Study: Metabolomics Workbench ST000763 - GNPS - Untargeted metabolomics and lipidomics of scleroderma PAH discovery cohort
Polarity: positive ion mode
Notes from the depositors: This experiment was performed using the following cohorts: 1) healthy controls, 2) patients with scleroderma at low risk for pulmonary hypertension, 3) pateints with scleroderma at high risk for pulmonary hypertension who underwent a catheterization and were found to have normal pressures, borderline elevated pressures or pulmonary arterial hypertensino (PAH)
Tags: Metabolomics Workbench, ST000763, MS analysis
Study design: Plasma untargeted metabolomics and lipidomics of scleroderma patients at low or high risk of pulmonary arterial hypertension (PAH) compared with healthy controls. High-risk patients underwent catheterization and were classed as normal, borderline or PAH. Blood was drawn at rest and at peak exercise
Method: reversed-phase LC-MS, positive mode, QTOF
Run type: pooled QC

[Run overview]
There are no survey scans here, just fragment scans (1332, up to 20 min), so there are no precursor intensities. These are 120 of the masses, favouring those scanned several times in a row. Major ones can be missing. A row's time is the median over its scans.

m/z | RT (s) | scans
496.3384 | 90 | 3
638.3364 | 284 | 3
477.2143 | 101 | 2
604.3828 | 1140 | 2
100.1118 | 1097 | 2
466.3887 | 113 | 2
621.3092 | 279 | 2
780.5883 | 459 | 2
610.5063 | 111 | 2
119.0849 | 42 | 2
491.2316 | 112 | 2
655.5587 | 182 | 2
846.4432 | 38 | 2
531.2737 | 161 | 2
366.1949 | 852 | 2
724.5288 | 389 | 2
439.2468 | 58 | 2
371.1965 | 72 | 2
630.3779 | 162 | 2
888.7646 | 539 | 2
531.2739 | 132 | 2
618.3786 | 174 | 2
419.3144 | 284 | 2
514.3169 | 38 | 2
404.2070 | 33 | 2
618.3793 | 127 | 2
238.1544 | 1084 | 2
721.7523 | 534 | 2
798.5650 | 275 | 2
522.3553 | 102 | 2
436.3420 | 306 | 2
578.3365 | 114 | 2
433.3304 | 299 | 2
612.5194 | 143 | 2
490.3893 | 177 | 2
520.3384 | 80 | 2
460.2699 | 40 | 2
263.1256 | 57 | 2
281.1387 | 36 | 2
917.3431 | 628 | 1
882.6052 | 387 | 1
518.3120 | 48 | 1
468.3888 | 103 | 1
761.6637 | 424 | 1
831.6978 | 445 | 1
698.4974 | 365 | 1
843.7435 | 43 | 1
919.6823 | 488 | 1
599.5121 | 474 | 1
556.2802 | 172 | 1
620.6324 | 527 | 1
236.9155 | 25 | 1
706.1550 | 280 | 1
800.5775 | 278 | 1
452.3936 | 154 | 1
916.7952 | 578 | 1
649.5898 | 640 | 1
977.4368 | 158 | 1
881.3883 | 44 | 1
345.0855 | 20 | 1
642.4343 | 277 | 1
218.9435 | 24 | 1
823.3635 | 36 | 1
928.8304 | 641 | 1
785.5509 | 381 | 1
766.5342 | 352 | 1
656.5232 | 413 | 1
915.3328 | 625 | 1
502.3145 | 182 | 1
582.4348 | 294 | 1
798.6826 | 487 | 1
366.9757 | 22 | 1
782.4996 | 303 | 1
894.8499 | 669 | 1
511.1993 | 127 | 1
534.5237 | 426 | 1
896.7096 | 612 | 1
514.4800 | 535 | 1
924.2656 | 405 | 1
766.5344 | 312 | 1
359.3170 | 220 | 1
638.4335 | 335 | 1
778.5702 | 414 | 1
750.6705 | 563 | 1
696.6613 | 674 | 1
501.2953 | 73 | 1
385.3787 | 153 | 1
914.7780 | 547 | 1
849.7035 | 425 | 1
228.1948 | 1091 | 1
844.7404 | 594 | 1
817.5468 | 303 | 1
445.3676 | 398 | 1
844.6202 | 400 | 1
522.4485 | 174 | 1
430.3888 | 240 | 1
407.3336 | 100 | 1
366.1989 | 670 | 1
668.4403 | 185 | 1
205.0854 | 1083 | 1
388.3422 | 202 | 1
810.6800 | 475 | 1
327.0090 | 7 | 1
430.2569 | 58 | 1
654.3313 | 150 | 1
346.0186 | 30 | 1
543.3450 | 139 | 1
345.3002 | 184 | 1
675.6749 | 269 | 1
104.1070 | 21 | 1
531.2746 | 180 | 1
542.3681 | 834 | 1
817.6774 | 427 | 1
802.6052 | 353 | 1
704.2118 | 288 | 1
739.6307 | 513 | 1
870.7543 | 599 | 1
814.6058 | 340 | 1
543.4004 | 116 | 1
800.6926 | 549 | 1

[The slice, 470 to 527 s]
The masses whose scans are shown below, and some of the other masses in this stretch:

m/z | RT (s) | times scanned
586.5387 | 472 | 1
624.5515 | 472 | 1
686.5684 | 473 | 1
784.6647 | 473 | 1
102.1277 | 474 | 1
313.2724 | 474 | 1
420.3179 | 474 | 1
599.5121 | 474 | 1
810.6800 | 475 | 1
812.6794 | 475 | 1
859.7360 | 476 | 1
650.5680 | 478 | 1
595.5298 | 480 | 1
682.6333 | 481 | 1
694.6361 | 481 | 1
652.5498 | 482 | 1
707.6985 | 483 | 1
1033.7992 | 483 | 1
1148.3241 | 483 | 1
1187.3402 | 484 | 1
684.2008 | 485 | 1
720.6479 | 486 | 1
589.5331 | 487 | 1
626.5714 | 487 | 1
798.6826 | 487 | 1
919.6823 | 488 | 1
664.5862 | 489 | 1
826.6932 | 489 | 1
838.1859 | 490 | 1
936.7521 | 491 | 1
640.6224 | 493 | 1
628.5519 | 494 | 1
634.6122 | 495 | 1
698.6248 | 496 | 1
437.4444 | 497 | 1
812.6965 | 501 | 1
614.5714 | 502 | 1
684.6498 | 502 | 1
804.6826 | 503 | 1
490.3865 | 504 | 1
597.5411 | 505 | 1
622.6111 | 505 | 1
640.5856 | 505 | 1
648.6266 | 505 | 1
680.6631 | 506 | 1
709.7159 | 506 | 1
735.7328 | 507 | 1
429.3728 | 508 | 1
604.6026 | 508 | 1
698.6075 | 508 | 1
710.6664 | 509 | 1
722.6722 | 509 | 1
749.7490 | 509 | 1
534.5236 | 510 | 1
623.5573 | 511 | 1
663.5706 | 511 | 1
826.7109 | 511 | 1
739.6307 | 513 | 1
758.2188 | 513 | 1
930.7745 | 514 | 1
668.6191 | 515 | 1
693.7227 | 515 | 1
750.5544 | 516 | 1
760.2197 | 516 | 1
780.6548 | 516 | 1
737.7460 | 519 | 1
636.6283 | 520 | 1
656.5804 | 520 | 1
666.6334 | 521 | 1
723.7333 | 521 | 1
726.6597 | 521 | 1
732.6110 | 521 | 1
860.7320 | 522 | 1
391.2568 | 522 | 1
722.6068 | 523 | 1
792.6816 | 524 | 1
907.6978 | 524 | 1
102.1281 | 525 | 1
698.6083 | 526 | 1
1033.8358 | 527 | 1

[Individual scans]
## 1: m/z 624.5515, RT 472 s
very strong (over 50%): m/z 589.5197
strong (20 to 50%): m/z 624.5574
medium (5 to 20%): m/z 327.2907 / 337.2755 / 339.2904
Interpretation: Ion formula probably C38H74NO5+.
Annotated peaks: 624.5574 precursor | 589.5197 C38H69O4+ loss of H2O + NH3 | 339.2904 C21H39O3+ | 337.2755 C21H37O3+ | 327.2907 C20H39O3+

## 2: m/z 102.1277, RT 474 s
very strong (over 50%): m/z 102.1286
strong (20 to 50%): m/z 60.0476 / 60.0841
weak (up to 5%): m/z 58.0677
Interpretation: Ion formula probably C6H16N+.

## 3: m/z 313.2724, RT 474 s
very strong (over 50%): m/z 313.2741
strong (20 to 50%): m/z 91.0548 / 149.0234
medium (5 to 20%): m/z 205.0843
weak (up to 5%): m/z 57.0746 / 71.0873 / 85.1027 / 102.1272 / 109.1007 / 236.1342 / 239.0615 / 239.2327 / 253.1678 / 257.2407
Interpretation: Composition C19H37O3+; not identified further. May be an in-source fragment.

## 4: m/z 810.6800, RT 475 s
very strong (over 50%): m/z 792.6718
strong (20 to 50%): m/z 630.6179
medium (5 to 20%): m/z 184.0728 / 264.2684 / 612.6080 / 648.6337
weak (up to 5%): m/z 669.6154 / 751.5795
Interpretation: A weak lead: HexCer 42:2;O2, C48H91NO8, [M+H]+.
Annotated peaks: 792.6718 C48H90NO7+ loss of H2O | 669.6154 C45H81O3+ | 648.6337 C42H82NO3+ loss of C6H10O5 | 630.6179 C42H80NO2+ loss of C6H12O6 | 612.6080 C42H78NO+ loss of C6H14O7 | 264.2684 C18H34N+

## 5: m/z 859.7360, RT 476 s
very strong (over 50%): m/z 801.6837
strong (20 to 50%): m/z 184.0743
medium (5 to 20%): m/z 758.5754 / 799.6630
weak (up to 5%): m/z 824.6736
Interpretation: Ion formula probably C48H100N4O6P+. Another ion of the same compound would help confirm this.
Annotated peaks: 801.6837 C46H94N2O6P+ loss of C2H6N2 | 184.0743 C5H15NO4P+

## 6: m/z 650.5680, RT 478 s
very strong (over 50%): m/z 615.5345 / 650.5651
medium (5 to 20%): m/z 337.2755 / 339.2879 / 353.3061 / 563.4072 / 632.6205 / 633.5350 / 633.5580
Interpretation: Losses from the precursor: H2O + NH3 to 615.5345. Candidate ion formulas, none certain: C40H76NO5+, score 0.19.

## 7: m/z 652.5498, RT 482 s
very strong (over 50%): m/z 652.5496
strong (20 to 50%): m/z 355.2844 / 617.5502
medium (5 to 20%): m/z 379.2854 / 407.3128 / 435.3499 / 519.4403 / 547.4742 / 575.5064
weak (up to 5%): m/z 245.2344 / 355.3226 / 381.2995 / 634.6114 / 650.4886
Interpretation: Lipid: TG 36:2 (C39H70O6, [M+NH4]+).
Annotated peaks: 652.5496 precursor | 575.5064 C37H67O4+ loss of C2H7NO2 | 547.4742 C35H63O4+ loss of C4H11NO2 | 519.4403 C33H59O4+ loss of C6H15NO2 | 435.3499 C27H47O4+ | 381.2995 C23H41O4+ | 379.2854 C23H39O4+ | 355.3226 C22H43O3+ | 355.2844 C21H39O4+

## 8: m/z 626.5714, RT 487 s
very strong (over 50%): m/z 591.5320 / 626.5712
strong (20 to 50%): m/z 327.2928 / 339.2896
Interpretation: Composition C38H76NO5+; not identified further. Likely class: Glycerolipids.
Annotated peaks: 626.5712 precursor | 591.5320 C38H71O4+ loss of H2O + NH3 | 339.2896 C21H39O3+

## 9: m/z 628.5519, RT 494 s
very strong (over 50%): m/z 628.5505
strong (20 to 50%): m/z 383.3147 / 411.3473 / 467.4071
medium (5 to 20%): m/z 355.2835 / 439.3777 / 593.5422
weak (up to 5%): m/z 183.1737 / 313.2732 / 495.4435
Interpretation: Composition C37H74NO6+; not identified further.
Annotated peaks: 628.5505 precursor | 495.4435 C31H59O4+ loss of C6H15NO2 | 439.3777 C27H51O4+ loss of C10H23NO2 | 411.3473 C25H47O4+ | 383.3147 C23H43O4+ | 355.2835 C21H39O4+ | 313.2732 C19H37O3+ | 183.1737 C12H23O+

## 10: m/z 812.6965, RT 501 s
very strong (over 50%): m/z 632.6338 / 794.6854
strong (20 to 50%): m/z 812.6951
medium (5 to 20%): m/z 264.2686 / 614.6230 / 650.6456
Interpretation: Likely formula C48H93NO8 ([M+H]+, ion C48H94NO8+). Likely class: Sphingolipids.
Annotated peaks: 812.6951 precursor | 794.6854 C48H92NO7+ loss of H2O | 650.6456 C42H84NO3+ loss of C6H10O5 | 632.6338 C42H82NO2+ loss of C6H12O6 | 614.6230 C42H80NO+ loss of C6H14O7 | 264.2686 C18H34N+

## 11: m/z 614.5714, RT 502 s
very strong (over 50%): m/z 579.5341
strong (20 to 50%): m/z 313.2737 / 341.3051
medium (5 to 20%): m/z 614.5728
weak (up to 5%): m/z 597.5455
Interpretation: DG 16:0_18:0, C37H72O5, [M+NH4]+; diacylglycerol by its class-specific fragments.
Annotated peaks: 614.5728 precursor | 597.5455 C37H73O5+ loss of NH3 | 579.5341 C37H71O4+ loss of H2O + NH3 | 341.3051 C21H41O3+ | 313.2737 C19H37O3+

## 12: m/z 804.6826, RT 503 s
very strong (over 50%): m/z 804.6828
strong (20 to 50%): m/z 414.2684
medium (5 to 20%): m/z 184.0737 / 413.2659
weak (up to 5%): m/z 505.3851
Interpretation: Level 3: PC O-38:0 | C46H94NO7P | [M+H]+.
Annotated peaks: 804.6828 precursor | 413.2659 C19H42O7P+ | 184.0737 C5H15NO4P+

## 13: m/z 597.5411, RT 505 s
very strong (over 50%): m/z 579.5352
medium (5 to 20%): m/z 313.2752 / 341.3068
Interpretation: Elutes with scan 11, and the two masses fit one molecule, C37H72O5, as [M+NH4]+ there and [M+H]+ here. The ion is then C37H73O5+.
Annotated peaks: 579.5352 C37H71O4+ loss of H2O | 341.3068 C21H41O3+ | 313.2752 C19H37O3+

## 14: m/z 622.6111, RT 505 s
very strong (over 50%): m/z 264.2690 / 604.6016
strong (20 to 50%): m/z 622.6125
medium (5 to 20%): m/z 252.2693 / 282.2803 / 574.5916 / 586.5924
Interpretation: Cer 18:1;O2/22:0, C40H79NO3, [M+H]+; ceramide by its class-specific fragments. Double-bond positions are not determined.
Annotated peaks: 622.6125 precursor | 604.6016 C40H78NO2+ loss of H2O | 586.5924 C40H76NO+ loss of 2 H2O | 574.5916 C39H76NO+ loss of CH4O2 | 282.2803 C18H36NO+ | 264.2690 C18H34N+ | 252.2693 C17H34N+

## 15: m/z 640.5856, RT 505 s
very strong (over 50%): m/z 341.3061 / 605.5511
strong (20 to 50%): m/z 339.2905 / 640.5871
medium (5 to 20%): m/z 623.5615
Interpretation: DG 18:0_18:1, C39H74O5, [M+NH4]+; diacylglycerol by its class-specific fragments.
Annotated peaks: 640.5871 precursor | 623.5615 C39H75O5+ loss of NH3 | 605.5511 C39H73O4+ loss of H2O + NH3 | 341.3061 C21H41O3+ | 339.2905 C21H39O3+

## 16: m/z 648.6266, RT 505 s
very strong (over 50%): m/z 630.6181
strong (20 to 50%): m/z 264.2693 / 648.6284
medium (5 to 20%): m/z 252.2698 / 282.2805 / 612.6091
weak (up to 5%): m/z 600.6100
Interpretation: The fragments point to ceramide: Cer 18:1;O2/24:1, C42H81NO3, [M+H]+.
Annotated peaks: 648.6284 precursor | 630.6181 C42H80NO2+ loss of H2O | 612.6091 C42H78NO+ loss of 2 H2O | 600.6100 C41H78NO+ loss of CH4O2 | 282.2805 C18H36NO+ | 264.2693 C18H34N+ | 252.2698 C17H34N+

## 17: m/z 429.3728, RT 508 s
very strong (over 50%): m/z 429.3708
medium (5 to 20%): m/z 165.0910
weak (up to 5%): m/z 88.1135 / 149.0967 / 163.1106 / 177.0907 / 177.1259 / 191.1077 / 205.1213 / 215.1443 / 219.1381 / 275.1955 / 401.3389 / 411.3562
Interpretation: Composition C29H49O2+; not identified further.
Annotated peaks: 429.3708 precursor | 219.1381 C14H19O2+ | 215.1443 C15H19O+ | 205.1213 C13H17O2+ | 191.1077 C12H15O2+ | 177.0907 C11H13O2+ | 165.0910 C10H13O2+ | 149.0967 C10H13O+
Possible structures (probability): Cc1c(C)c2c(c(C)c1O)C=CC(C)(CCCC(C)CCCC(C)CCCC(C)C)O2 as [M+H]+, p=12% | Tocopherylquinone, CC1=C(C)C(=O)C(CCC(C)(O)CCCC(C)CCCC(C)CCCC(C)C)=C(C)C1=O as [M+H-H2O]+, p=9% | Cc1c(C)c2c(c(C)c1O)CCC(C)(CCCC(C)CCCC(C)CCCC(C)(C)O)O2 as [M+H-H2O]+, p=4% | 13-hydroxy-alpha-tocopherol, Cc1c(C)c2c(c(C)c1O)CCC(C)(CCCC(C)CCCC(C)CCCC(C)CO)O2 as [M+H-H2O]+, p=3% | something else, p=72%

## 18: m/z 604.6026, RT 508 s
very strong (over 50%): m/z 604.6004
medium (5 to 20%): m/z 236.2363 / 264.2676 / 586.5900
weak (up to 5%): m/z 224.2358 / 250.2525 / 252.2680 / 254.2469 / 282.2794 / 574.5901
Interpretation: Appears at about the same time as scan 14, and together they fit one molecule, C40H79NO3, as [M+H]+ there and [M+H-H2O]+ here. That would make the ion C40H78NO2+.
Annotated peaks: 604.6004 precursor | 586.5900 C40H76NO+ loss of H2O | 574.5901 C39H76NO+ loss of CH2O | 282.2794 C18H36NO+ | 264.2676 C18H34N+ | 254.2469 C16H32NO+ | 252.2680 C17H34N+ | 250.2525 C17H32N+ | 236.2363 C16H30N+

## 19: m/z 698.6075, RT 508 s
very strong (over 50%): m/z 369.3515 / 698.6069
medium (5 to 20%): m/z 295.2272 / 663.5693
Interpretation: Likely formula C45H76O4 ([M+NH4]+, ion C45H80NO4+). Likely class: Steroids and steroid derivatives.
Annotated peaks: 698.6069 precursor | 663.5693 C45H75O3+ loss of H2O + NH3 | 369.3515 C27H45+ | 295.2272 C18H31O3+

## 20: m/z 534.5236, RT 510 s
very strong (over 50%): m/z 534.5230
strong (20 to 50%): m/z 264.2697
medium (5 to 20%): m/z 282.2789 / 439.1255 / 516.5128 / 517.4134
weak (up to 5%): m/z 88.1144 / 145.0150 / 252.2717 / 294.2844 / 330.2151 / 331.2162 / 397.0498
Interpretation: Fragments are those of a ceramide. Mass fits Cer 18:1;O2/17:0, C35H69NO3, as [M+H-H2O]+.
Annotated peaks: 534.5230 precursor | 516.5128 C35H66NO+ loss of H2O | 282.2789 C18H36NO+ | 264.2697 C18H34N+

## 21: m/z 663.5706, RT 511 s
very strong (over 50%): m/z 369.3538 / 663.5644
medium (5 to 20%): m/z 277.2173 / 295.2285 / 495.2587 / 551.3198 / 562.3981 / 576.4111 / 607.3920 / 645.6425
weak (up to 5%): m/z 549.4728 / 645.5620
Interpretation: Appears at about the same time as scan 19, and together they fit one molecule, C45H76O4, as [M+NH4]+ there and [M+H-H2O]+ here. Going by this scan only: Candidate ion formulas, none certain: C40H75N2O5+, score 0.15.

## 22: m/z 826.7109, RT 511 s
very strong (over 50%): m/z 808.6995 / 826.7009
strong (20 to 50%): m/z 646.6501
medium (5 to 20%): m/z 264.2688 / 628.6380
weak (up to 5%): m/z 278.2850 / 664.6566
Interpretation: Likely formula C49H95NO8 ([M+H]+, ion C49H96NO8+).
Annotated peaks: 808.6995 C49H94NO7+ loss of H2O | 646.6501 C43H84NO2+ loss of C6H12O6 | 628.6380 C43H82NO+ loss of C6H14O7 | 278.2850 C19H36N+ | 264.2688 C18H34N+

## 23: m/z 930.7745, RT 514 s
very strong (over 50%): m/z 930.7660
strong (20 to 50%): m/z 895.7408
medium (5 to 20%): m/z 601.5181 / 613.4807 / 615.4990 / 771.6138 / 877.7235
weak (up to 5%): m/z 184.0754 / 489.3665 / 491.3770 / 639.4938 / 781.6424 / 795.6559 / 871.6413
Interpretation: Losses from the precursor: H2O + NH3 to 895.7408. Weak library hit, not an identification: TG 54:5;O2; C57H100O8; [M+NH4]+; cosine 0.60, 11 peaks.

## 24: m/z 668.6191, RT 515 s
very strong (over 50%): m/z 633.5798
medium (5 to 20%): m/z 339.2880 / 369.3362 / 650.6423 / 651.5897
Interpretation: Likely formula C41H78O5 ([M+NH4]+, ion C41H82NO5+).
Annotated peaks: 651.5897 C41H79O5+ loss of NH3 | 633.5798 C41H77O4+ loss of H2O + NH3 | 369.3362 C23H45O3+ | 339.2880 C21H39O3+

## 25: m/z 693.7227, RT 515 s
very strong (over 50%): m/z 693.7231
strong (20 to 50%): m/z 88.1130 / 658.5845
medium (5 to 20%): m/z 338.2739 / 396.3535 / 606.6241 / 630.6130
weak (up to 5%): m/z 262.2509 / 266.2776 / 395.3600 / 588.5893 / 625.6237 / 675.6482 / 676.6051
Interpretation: Likely inorganic or metal-containing ion. This scan alone may not settle the call.

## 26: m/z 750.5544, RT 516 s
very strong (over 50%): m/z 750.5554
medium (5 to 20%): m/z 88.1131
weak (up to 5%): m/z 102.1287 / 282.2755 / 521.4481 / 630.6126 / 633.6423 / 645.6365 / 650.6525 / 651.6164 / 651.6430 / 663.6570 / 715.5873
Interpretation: Small ions: 102.1287 C6H16N+, 88.1131 C5H14N+.

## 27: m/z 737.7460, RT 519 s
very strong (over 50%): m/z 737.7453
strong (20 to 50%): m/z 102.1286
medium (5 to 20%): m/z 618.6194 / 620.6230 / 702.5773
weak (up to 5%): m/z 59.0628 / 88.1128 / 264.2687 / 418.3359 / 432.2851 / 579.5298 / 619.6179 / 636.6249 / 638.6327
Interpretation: Small ions: 102.1286 C6H16N+, 88.1128 C5H14N+. Candidate ion formulas, none certain: C47H97N2O3+, score 0.16.

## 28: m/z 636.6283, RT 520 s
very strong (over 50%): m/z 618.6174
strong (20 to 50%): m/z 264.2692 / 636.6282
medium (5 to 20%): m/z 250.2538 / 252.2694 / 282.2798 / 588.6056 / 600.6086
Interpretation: [M+H]+ of Cer 41:1;O2, C41H81NO3 (rule-based lipid annotation). Only the total of carbons and double bonds is known.
Annotated peaks: 636.6282 precursor | 618.6174 C41H80NO2+ loss of H2O | 600.6086 C41H78NO+ loss of 2 H2O | 588.6056 C40H78NO+ loss of CH4O2 | 282.2798 C18H36NO+ | 264.2692 C18H34N+ | 252.2694 C17H34N+ | 250.2538 C17H32N+

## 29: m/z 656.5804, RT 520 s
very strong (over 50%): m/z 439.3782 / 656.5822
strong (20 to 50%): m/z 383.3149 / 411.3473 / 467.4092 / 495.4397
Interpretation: triacylglycerol; TG 36:0; C39H74O6; [M+NH4]+.
Annotated peaks: 656.5822 precursor | 495.4397 C31H59O4+ loss of C8H19NO2 | 467.4092 C29H55O4+ loss of C10H23NO2 | 439.3782 C27H51O4+ | 411.3473 C25H47O4+ | 383.3149 C23H43O4+

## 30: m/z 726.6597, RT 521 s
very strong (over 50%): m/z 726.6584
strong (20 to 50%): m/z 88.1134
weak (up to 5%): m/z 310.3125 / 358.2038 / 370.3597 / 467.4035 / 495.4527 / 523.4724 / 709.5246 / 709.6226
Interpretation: Composition C44H88NO6+; not identified further.
Annotated peaks: 726.6584 precursor | 523.4724 C33H63O4+ | 310.3125 C20H40NO+

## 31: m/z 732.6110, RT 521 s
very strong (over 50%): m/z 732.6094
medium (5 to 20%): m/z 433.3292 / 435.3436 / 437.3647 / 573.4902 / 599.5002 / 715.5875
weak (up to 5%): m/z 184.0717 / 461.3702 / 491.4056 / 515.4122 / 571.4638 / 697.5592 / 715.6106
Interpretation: Composition C45H82NO6+; not identified further.
Annotated peaks: 732.6094 precursor | 715.6106 C45H81NO5+• | 715.5875 C45H79O6+ loss of NH3 | 573.4902 C37H65O4+ loss of C8H17NO2 | 571.4638 C36H61NO4+• | 515.4122 C33H55O4+ | 437.3647 C27H49O4+ | 433.3292 C27H45O4+

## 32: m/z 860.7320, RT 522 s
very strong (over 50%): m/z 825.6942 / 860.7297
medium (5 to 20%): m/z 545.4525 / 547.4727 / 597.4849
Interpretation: Likely formula C53H94O7 ([M+NH4]+, ion C53H98NO7+).
Annotated peaks: 860.7297 precursor | 825.6942 C53H93O6+ loss of H2O + NH3 | 547.4727 C35H63O4+

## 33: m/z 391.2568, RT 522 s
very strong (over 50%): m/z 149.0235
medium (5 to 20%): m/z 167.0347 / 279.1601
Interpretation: Candidate ion formulas, none certain: C22H35N2O4+, score 0.16.

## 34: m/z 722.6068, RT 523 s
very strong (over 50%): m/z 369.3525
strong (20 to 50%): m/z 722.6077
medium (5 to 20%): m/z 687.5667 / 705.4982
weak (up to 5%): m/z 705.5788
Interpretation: [M+NH4]+ of CE 20:4;O2, C47H76O4.
Annotated peaks: 722.6077 precursor | 705.5788 C47H77O4+ loss of NH3 | 369.3525 C27H45+

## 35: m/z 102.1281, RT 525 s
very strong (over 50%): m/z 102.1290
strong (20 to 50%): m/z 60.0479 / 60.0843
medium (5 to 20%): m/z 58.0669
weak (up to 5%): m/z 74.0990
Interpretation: Ion formula probably C6H16N+.

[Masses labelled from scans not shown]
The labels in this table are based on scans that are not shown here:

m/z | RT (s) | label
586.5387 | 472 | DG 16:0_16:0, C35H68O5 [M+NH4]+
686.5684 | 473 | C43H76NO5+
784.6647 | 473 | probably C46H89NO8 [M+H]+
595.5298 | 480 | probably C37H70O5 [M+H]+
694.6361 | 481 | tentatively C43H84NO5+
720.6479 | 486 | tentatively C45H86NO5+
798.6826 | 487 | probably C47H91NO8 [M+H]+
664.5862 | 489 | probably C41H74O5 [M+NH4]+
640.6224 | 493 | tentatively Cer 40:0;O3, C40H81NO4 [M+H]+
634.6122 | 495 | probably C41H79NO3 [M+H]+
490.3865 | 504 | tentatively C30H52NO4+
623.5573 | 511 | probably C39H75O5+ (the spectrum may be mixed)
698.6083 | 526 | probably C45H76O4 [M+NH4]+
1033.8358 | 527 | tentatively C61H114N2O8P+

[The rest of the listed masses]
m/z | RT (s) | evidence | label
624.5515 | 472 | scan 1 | tentatively C38H74NO5+
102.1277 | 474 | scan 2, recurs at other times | tentatively C6H16N+ (perhaps background, or a peak's tail)
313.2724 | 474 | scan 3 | probably C19H37O3+
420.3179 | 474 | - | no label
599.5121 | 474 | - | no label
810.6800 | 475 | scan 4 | tentatively HexCer 42:2;O2, C48H91NO8 [M+H]+
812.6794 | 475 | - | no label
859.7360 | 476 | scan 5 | tentatively C48H100N4O6P+
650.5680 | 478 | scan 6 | no label
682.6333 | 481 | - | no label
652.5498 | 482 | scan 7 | TG 36:2, C39H70O6 [M+NH4]+
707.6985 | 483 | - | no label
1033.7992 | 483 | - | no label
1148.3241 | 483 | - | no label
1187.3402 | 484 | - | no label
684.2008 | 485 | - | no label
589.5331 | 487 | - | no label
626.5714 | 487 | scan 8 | C38H76NO5+
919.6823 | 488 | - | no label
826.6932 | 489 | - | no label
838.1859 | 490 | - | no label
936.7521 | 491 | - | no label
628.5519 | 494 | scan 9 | C37H74NO6+
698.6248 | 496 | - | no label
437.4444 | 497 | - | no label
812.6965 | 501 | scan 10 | probably C48H93NO8 [M+H]+
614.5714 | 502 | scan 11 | DG 16:0_18:0, C37H72O5 [M+NH4]+
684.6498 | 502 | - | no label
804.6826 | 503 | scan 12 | PC O-38:0, C46H94NO7P [M+H]+
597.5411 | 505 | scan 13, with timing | probably [M+H]+ of the molecule that gives 614.5714 (DG 16:0_18:0)
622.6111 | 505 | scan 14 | Cer 18:1;O2/22:0, C40H79NO3 [M+H]+
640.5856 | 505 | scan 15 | DG 18:0_18:1, C39H74O5 [M+NH4]+
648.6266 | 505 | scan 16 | Cer 18:1;O2/24:1, C42H81NO3 [M+H]+
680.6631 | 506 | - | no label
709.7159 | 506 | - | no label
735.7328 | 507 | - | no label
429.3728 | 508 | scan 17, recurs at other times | C29H49O2+ (perhaps background, or a peak's tail)
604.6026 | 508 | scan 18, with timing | probably [M+H-H2O]+ of the molecule that gives 622.6111 (Cer 18:1;O2/22:0)
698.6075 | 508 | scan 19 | probably C45H76O4 [M+NH4]+
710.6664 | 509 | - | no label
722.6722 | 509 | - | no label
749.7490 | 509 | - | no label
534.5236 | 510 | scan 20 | Cer 18:1;O2/17:0, C35H69NO3 [M+H-H2O]+
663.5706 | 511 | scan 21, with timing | probably [M+H-H2O]+ of the molecule that gives 698.6075 (C45H76O4)
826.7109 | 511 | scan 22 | probably C49H95NO8 [M+H]+
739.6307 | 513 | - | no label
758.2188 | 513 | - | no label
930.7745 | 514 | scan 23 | no label
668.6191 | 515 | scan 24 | probably C41H78O5 [M+NH4]+
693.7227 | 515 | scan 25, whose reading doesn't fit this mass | no label
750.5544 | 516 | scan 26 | no label
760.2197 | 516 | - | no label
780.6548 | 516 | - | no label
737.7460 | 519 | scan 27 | no label
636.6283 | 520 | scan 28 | Cer 41:1;O2, C41H81NO3 [M+H]+
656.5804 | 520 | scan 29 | TG 36:0, C39H74O6 [M+NH4]+
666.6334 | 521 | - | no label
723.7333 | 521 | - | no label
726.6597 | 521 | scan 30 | C44H88NO6+
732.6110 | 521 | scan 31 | C45H82NO6+
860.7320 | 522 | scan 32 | probably C53H94O7 [M+NH4]+
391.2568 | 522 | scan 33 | no label
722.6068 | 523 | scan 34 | CE 20:4;O2, C47H76O4 [M+NH4]+
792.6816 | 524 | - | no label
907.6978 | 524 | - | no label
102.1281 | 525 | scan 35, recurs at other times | tentatively C6H16N+ (perhaps background, or a peak's tail)

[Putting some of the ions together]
- At 502 s, 2 masses probably come from one molecule, DG 16:0_18:0 (C37H72O5): 614.5714 [M+NH4]+ and 597.5411 [M+H]+.
- At 505 s, 2 masses probably come from one molecule, Cer 18:1;O2/22:0 (C40H79NO3): 622.6111 [M+H]+ and 604.6026 [M+H-H2O]+.
- At 508 s, 2 masses probably come from one molecule, C45H76O4: 698.6075 [M+NH4]+ and 663.5706 [M+H-H2O]+.